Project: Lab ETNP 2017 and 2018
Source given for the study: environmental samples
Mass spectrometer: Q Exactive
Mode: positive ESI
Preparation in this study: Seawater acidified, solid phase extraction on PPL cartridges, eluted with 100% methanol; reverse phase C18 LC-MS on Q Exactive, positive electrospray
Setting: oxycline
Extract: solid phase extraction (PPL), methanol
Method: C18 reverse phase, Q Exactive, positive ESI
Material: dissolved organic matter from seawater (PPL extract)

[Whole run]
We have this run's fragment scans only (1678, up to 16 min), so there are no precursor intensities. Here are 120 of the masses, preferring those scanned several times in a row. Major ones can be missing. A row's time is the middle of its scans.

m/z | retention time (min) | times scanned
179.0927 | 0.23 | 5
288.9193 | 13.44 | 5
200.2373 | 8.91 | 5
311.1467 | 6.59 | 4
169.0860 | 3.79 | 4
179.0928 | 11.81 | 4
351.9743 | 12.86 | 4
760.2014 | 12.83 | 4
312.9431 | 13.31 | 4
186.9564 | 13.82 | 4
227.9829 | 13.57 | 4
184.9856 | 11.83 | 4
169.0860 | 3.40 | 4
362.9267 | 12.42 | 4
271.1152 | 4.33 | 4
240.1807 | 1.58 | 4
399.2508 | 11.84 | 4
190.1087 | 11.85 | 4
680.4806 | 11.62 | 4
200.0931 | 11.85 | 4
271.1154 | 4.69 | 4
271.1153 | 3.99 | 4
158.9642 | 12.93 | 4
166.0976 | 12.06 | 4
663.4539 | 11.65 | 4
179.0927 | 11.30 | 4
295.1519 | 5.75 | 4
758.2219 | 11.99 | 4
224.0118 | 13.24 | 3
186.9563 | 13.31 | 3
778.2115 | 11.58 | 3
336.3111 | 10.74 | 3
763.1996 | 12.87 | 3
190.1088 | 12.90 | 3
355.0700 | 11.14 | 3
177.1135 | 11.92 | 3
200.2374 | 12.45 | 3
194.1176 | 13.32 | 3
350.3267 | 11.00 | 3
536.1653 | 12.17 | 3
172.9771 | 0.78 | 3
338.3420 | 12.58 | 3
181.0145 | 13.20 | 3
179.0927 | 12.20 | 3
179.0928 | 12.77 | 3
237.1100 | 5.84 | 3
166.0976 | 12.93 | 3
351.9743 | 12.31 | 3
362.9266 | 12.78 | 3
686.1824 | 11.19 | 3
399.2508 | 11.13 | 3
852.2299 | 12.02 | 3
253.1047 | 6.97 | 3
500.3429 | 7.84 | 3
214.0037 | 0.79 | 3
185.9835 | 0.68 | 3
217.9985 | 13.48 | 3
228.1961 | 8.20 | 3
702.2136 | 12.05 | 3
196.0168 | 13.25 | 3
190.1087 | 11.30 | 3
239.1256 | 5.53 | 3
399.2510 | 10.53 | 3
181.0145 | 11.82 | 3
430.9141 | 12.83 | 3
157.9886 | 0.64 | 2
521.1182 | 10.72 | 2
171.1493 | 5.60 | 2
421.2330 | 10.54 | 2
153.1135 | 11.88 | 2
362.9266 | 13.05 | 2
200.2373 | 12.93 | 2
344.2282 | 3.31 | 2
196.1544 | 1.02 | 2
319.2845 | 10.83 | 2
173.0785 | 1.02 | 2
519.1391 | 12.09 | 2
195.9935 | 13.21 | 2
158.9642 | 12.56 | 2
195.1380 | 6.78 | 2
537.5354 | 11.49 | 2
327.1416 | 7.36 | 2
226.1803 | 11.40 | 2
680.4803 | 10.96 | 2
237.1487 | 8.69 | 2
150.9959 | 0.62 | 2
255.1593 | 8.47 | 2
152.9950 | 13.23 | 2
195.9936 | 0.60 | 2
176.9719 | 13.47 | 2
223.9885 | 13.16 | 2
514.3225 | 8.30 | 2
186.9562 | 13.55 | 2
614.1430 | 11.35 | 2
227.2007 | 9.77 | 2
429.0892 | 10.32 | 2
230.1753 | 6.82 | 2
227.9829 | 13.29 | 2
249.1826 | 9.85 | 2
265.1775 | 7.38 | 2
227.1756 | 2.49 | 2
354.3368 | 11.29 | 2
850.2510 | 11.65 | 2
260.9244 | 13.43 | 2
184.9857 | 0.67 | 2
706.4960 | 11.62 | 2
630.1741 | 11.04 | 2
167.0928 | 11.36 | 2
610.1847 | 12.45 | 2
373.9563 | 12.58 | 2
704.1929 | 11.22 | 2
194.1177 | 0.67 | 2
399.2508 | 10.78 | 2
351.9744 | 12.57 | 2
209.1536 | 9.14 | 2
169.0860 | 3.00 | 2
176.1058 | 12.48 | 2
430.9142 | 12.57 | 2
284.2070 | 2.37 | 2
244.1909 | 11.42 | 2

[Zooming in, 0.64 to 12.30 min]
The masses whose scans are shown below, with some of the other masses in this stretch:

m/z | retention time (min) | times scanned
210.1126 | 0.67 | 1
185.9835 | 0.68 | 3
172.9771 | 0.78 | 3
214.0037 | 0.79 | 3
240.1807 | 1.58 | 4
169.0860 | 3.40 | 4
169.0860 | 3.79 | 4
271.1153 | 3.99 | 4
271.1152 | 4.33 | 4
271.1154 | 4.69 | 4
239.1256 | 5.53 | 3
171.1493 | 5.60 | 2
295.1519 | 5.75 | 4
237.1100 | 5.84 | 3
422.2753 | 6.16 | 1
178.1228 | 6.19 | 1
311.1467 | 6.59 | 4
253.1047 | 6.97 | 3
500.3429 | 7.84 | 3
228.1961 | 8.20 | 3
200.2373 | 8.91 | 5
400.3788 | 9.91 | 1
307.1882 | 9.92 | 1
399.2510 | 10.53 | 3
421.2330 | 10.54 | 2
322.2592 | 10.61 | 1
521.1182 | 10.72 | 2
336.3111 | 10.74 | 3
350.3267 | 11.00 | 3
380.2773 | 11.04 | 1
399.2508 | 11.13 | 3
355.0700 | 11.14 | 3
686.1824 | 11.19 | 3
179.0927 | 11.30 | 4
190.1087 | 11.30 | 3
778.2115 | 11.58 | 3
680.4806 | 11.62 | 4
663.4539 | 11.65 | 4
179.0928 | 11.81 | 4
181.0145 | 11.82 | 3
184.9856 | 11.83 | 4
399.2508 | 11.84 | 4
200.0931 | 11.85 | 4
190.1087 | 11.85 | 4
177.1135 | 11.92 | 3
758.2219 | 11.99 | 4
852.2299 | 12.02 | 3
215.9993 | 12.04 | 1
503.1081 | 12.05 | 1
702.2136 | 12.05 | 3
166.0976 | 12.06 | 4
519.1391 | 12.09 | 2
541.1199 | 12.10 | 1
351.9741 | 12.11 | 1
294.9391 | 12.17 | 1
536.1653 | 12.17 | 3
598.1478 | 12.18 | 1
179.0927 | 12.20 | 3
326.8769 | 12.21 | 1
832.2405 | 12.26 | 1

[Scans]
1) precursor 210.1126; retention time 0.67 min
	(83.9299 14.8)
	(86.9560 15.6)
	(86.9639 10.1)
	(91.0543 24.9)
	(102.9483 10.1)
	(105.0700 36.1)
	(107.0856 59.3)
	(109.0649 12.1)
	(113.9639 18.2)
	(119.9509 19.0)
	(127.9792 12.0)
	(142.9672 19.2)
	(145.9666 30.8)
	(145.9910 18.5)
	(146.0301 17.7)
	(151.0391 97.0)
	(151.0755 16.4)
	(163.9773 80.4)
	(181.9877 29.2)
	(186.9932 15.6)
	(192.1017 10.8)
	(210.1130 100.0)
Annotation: Composition C11H16NO3+; not identified further.

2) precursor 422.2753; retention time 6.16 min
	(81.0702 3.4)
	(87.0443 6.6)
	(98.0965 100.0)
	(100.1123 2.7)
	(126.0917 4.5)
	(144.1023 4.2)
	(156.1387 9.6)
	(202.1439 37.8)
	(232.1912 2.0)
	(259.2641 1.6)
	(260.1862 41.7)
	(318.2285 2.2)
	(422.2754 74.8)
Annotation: The ion is best explained as C20H40NO8+.
Peak assignments:
- 87.0443 C4H7O2+
- 156.1387 C9H18NO+
- 202.1439 C10H20NO3+
- 260.1862 C13H26NO4+ (C7H14O4 lost)
- 422.2754 C20H40NO8+ precursor

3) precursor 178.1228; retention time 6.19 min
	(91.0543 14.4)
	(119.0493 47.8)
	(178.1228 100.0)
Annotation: Composition C11H16NO+; not identified further. Confidence 1.00.
Peak assignments:
- 91.0543 C7H7+ (C4H9NO lost)
- 119.0493 C8H7O+ (C3H9N lost)
- 178.1228 C11H16NO+ precursor
Chance of each structure for C11H16NO [M]+:
- 28% trimethyl(phenacyl)azanium, C[N+](C)(C)CC(=O)c1ccccc1
- 18% (2-formylphenyl)methyl-trimethylazanium, C[N+](C)(C)Cc1ccccc1C=O
- 13% [(E)-2-(4-hydroxyphenyl)ethenyl]-trimethylazanium, C[N+](C)(C)C=Cc1ccc(O)cc1
- 5% trimethyl-(4-methylbenzoyl)azanium, Cc1ccc(C(=O)[N+](C)(C)C)cc1
- 36% something else

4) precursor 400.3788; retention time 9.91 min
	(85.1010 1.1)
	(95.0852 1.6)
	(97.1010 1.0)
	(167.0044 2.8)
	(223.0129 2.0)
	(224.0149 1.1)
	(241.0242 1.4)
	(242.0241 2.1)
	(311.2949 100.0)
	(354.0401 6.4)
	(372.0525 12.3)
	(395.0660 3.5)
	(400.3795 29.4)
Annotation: Likely formula C24H50NO3 ([M]+, ion C24H50NO3+). Confidence 0.77.
Peak assignments:
- 311.2949 C20H39O2+ (C4H11NO lost)
- 400.3795 C24H50NO3+ precursor
Chance of each structure for C24H50NO3 [M]+:
- 44% 2-hydroxyethyl-dimethyl-(2-octadecanoyloxyethyl)azanium, CCCCCCCCCCCCCCCCCC(=O)OCC[N+](C)(C)CCO
- 56% something else

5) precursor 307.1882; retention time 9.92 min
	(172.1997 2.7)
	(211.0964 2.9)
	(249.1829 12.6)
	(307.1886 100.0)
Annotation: Composition C16H28NaO4+; not identified further. Confidence 0.94.
Peak assignments:
- 249.1829 C14H26NaO2+ (C2H2O2 lost)
- 307.1886 C16H28NaO4+ precursor
Chance of each structure for C16H28O4 [M+Na]+:
- 6% CCC(C)(C)C(=O)OCCC(=O)OC1(C)CCCCC1
- 4% CCC1(OC(=O)CCOC(=O)C(C)(C)CC)CCCC1
- 90% something else

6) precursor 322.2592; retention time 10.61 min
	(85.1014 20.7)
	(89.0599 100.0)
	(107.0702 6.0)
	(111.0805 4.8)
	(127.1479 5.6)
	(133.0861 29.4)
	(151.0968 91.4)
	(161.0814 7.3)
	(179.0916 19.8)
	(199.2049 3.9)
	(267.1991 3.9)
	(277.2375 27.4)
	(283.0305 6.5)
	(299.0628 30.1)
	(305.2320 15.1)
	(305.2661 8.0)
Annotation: Likely formula C16H32O5 ([M+NH4]+, ion C16H36NO5+). Confidence 0.98. Likely class: Carboxylic acids and derivatives.
Peak assignments:
- 85.1014 C6H13+
- 89.0599 C4H9O2+
- 107.0702 C4H11O3+
- 111.0805 C7H11O+
- 127.1479 C9H19+ (C7H17NO5 lost)
- 133.0861 C6H13O3+ (C10H23NO2 lost)
- 151.0968 C6H15O4+ (C10H21NO lost)
- 161.0814 C7H13O4+
- 179.0916 C7H15O5+ (C9H21N lost)
- 277.2375 C15H33O4+ (CH3NO lost)
- 305.2320 C16H33O5+ (NH3 lost)
Chance of each structure for C16H32O5 [M+NH4]+:
- 16% CCCCCCCCCOCCOCCOCCOC=O (in silico)
- 84% something else

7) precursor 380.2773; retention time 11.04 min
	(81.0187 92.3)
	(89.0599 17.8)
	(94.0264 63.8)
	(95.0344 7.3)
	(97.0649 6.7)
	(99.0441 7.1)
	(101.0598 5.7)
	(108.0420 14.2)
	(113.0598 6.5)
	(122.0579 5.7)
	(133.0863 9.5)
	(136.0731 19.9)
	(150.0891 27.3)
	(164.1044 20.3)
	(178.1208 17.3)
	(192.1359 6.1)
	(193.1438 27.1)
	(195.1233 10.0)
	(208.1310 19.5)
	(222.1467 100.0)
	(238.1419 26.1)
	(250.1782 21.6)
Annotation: Composition C20H39NNaO4+; not identified further. Another ion of the same compound would help confirm this. Confidence 0.94.
Peak assignments:
- 94.0264 C3H5NNaO+
- 95.0344 C2H7O4+
- 97.0649 C6H9O+
- 99.0441 C5H7O2+
- 101.0598 C5H9O2+
- 108.0420 C4H7NNaO+
- 113.0598 C6H9O2+
- 122.0579 C5H9NNaO+
- 136.0731 C6H11NNaO+
- 150.0891 C7H13NNaO+
- 164.1044 C8H15NNaO+
- 178.1208 C9H17NNaO+
- 192.1359 C10H19NNaO+ (C10H20O3 lost)
- 193.1438 C9H21O4+ (C11H18NNa lost)
- 208.1310 C10H19NNaO2+ (C10H20O2 lost)
- 222.1467 C11H21NNaO2+ (C9H18O2 lost)
- 238.1419 C11H21NNaO3+ (C9H18O lost)
- 250.1782 C13H25NNaO2+ (C7H14O2 lost)

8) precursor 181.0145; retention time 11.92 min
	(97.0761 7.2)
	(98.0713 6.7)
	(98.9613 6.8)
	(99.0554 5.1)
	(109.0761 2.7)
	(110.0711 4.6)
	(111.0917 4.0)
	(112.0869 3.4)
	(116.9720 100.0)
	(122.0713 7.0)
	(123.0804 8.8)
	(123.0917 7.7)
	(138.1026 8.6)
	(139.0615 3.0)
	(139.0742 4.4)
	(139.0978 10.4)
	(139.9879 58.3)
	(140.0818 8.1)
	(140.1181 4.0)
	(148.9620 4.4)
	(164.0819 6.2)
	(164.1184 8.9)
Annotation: Likely nickel adduct ion: NiC6H9N3+. Confidence 0.55.

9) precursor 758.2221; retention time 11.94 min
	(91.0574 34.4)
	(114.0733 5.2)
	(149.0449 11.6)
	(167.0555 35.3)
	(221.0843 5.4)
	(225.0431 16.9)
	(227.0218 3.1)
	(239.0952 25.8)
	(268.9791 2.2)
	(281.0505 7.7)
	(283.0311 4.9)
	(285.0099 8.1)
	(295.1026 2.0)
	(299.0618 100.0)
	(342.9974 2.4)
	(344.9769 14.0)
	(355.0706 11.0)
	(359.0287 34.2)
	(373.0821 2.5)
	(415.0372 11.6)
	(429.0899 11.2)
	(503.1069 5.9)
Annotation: Reads as siloxane background ion. Confidence 0.95.

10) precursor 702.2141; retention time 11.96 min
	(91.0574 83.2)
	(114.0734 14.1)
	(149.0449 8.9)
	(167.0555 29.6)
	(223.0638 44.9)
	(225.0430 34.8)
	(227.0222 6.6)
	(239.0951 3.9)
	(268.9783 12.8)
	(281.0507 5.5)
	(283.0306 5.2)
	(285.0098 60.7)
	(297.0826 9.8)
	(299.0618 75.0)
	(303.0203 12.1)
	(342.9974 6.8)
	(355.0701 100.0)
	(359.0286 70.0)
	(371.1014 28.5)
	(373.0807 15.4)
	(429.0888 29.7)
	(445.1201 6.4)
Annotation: Reads as siloxane background ion. Confidence 0.95.

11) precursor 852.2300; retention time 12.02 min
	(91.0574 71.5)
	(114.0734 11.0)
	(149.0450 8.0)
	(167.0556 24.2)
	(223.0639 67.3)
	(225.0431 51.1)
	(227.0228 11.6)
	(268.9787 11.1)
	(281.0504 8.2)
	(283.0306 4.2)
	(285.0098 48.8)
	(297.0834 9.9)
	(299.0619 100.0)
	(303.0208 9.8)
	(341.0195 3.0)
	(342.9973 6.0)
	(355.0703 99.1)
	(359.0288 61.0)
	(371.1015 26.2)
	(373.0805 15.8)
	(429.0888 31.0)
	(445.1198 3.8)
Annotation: Reads as siloxane background ion. Confidence 0.95.

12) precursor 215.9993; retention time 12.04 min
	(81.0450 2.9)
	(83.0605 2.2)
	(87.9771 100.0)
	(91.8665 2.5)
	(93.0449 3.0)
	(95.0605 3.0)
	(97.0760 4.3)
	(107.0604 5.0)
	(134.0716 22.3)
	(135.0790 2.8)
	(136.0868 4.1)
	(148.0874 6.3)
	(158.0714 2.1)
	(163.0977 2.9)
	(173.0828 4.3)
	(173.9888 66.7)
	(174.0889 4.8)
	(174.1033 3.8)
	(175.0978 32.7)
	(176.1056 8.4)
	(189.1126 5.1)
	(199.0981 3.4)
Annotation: Losses from the precursor: C2H2O to 173.9888. No confident formula. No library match.

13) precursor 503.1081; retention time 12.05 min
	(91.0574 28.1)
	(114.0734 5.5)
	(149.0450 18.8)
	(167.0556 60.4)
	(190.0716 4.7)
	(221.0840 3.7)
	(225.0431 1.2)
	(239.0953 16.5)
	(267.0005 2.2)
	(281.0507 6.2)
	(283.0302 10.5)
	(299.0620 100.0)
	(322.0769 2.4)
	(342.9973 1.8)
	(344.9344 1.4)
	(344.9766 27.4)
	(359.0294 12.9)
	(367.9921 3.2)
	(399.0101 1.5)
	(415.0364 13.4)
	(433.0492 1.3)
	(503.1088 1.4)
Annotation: Reads as siloxane background ion. Confidence 0.95.

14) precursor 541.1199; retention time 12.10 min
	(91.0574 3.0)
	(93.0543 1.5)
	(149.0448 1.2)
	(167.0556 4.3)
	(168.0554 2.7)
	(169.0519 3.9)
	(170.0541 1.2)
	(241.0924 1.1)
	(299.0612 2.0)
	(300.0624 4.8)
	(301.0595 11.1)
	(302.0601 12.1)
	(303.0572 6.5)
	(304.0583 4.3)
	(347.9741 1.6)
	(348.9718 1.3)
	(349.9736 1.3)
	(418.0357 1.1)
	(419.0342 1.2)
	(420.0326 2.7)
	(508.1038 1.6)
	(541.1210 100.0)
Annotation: No confident formula. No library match.

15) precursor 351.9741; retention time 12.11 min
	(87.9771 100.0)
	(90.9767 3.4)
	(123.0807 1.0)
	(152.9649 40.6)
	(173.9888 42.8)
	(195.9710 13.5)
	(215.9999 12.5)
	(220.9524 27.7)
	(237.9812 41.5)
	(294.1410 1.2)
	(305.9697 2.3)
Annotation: Reads as inorganic or metal-containing ion. Confidence 0.80.

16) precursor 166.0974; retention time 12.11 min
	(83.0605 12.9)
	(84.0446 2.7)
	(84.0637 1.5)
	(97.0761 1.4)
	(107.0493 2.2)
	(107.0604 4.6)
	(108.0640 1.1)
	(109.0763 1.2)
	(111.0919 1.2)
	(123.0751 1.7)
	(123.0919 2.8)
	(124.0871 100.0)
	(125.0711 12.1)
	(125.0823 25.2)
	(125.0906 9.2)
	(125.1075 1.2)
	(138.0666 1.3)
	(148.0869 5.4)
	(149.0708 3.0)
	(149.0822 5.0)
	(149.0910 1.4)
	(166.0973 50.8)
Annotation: Likely formula C8H11N3O ([M+H]+, ion C8H12N3O+). Confidence 0.90.
Peak assignments:
- 83.0605 C4H7N2+ (C4H5NO lost)
- 107.0604 C6H7N2+ (C2H5NO lost)
- 124.0871 C6H10N3+ (C2H2O lost)
- 125.0711 C6H9N2O+ (C2H3N lost)
- 148.0869 C8H10N3+ (H2O lost)
- 166.0973 C8H12N3O+ precursor
Chance of each structure for C8H11N3O [M+H]+:
- 9% N-(2,5-dimethylpyrimidin-4-yl)acetamide, CC(=O)Nc1nc(C)ncc1C (in silico)
- 4% CC(=O)Nc1cnc(C)nc1C (in silico)
- 4% CC(=O)Nc1nc(C)cnc1C (in silico)
- 83% something else

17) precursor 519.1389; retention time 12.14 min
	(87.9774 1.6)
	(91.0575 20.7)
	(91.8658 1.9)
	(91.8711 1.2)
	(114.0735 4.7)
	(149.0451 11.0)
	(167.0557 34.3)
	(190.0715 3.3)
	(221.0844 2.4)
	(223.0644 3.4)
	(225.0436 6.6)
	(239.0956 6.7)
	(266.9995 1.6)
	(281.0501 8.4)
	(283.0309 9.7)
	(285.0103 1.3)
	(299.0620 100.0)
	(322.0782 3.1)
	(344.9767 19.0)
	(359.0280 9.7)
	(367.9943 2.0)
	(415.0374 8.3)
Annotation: Reads as siloxane background ion. Confidence 0.95.

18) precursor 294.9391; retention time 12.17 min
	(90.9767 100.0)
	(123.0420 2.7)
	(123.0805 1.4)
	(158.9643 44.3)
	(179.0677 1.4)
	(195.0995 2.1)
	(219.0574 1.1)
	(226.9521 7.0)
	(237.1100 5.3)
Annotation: Reads as salt cluster ion. Confidence 0.80.

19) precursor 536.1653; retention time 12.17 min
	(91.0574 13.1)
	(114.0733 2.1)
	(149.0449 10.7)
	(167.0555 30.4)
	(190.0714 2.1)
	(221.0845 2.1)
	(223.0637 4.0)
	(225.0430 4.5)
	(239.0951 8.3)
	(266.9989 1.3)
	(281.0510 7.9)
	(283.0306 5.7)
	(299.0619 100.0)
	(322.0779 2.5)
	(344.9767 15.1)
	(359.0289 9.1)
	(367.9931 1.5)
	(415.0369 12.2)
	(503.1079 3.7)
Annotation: Reads as siloxane background ion. Confidence 0.95.

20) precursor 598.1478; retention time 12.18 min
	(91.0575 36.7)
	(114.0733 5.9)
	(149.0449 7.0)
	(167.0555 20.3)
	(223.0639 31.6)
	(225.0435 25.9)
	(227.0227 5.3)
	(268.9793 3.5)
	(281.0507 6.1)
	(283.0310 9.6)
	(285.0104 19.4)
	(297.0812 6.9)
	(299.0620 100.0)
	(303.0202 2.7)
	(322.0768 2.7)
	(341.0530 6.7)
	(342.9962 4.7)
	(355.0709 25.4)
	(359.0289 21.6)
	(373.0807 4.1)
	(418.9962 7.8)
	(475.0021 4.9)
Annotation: Reads as siloxane background ion. Confidence 0.95.

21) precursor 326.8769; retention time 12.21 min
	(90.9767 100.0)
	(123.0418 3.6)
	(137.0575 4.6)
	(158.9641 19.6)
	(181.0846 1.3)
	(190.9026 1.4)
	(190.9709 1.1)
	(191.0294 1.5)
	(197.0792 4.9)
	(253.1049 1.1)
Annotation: Likely salt cluster ion: C2H6O6Cl2Na4K+. Confidence 0.97.

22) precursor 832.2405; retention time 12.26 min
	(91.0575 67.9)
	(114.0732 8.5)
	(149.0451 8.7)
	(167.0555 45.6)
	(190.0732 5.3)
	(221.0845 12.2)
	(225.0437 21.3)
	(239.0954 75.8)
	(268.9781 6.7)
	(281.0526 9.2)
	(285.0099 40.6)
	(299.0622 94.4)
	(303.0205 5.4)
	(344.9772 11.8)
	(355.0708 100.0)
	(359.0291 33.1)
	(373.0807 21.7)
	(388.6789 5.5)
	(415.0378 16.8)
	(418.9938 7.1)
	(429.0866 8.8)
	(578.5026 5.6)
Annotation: Reads as siloxane background ion. Confidence 0.95.

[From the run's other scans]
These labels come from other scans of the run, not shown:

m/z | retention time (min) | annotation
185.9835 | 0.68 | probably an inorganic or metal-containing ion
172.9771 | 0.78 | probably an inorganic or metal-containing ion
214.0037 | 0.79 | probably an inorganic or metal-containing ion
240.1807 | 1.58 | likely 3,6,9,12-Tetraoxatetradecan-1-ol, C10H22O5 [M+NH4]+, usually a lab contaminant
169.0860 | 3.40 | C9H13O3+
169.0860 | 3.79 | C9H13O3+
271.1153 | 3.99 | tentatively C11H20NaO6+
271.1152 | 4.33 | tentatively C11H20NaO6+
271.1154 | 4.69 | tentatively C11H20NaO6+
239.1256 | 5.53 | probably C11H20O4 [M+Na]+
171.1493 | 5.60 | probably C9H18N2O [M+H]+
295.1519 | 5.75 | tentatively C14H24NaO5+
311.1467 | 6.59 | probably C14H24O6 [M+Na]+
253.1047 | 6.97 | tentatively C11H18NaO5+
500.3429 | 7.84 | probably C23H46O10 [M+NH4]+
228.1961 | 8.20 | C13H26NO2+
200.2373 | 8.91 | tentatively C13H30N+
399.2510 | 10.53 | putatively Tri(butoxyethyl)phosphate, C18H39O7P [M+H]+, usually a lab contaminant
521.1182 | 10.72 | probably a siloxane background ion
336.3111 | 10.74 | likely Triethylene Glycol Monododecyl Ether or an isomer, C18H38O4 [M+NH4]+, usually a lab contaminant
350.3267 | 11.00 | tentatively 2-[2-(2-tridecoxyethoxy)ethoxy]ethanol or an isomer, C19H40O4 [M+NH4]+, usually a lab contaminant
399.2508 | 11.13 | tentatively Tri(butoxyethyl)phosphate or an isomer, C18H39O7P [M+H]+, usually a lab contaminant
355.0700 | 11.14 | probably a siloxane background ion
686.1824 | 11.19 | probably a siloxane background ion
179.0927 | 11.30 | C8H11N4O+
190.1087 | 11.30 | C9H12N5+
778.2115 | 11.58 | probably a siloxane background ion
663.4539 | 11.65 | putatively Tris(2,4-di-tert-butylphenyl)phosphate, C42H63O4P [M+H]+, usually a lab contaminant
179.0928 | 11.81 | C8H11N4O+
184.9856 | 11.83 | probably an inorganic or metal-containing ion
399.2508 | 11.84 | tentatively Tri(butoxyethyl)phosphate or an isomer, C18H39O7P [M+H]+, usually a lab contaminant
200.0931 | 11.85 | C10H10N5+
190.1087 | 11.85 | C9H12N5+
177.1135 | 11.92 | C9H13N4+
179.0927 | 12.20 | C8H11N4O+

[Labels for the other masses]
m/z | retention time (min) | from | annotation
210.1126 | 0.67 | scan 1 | probably C11H16NO3+
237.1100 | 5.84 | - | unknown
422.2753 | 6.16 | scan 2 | C20H40NO8+
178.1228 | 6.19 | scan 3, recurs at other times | C11H16NO+ (perhaps background, or a peak's tail)
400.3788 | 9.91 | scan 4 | probably C24H50NO3 [M]+
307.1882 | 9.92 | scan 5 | C16H28NaO4+
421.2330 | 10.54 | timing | probably [M+Na]+ of the molecule that gives 399.2510 (putatively Tri(butoxyethyl)phosphate), usually a lab contaminant
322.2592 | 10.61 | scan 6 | probably C16H32O5 [M+NH4]+
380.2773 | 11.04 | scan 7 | probably C20H39NNaO4+
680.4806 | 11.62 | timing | probably [M+NH4]+ of the molecule that gives 663.4539 (putatively Tris(2,4-di-tert-butylphenyl)phosphate), usually a lab contaminant
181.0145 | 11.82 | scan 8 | probably a nickel adduct ion
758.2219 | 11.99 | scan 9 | probably a siloxane background ion
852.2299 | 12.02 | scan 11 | probably a siloxane background ion
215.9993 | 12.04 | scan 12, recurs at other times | unknown (perhaps background, or a peak's tail)
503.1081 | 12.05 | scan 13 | probably a siloxane background ion
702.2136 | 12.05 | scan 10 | probably a siloxane background ion
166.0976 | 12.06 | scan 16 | probably C8H11N3O [M+H]+
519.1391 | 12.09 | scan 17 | probably a siloxane background ion
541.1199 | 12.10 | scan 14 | unknown
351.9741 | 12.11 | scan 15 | probably an inorganic or metal-containing ion
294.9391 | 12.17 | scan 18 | probably a salt cluster ion
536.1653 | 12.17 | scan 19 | probably a siloxane background ion
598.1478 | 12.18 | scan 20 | probably a siloxane background ion
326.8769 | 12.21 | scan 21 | probably a salt cluster ion
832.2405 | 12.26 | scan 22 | probably a siloxane background ion

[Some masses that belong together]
- At 10.53 min, 2 masses probably come from one molecule, putatively Tri(butoxyethyl)phosphate (C18H39O7P), usually a lab contaminant: 399.2510 [M+H]+ and 421.2330 [M+Na]+.
- At 11.65 min, 2 masses probably come from one molecule, putatively Tris(2,4-di-tert-butylphenyl)phosphate (C42H63O4P), usually a lab contaminant: 663.4539 [M+H]+ and 680.4806 [M+NH4]+.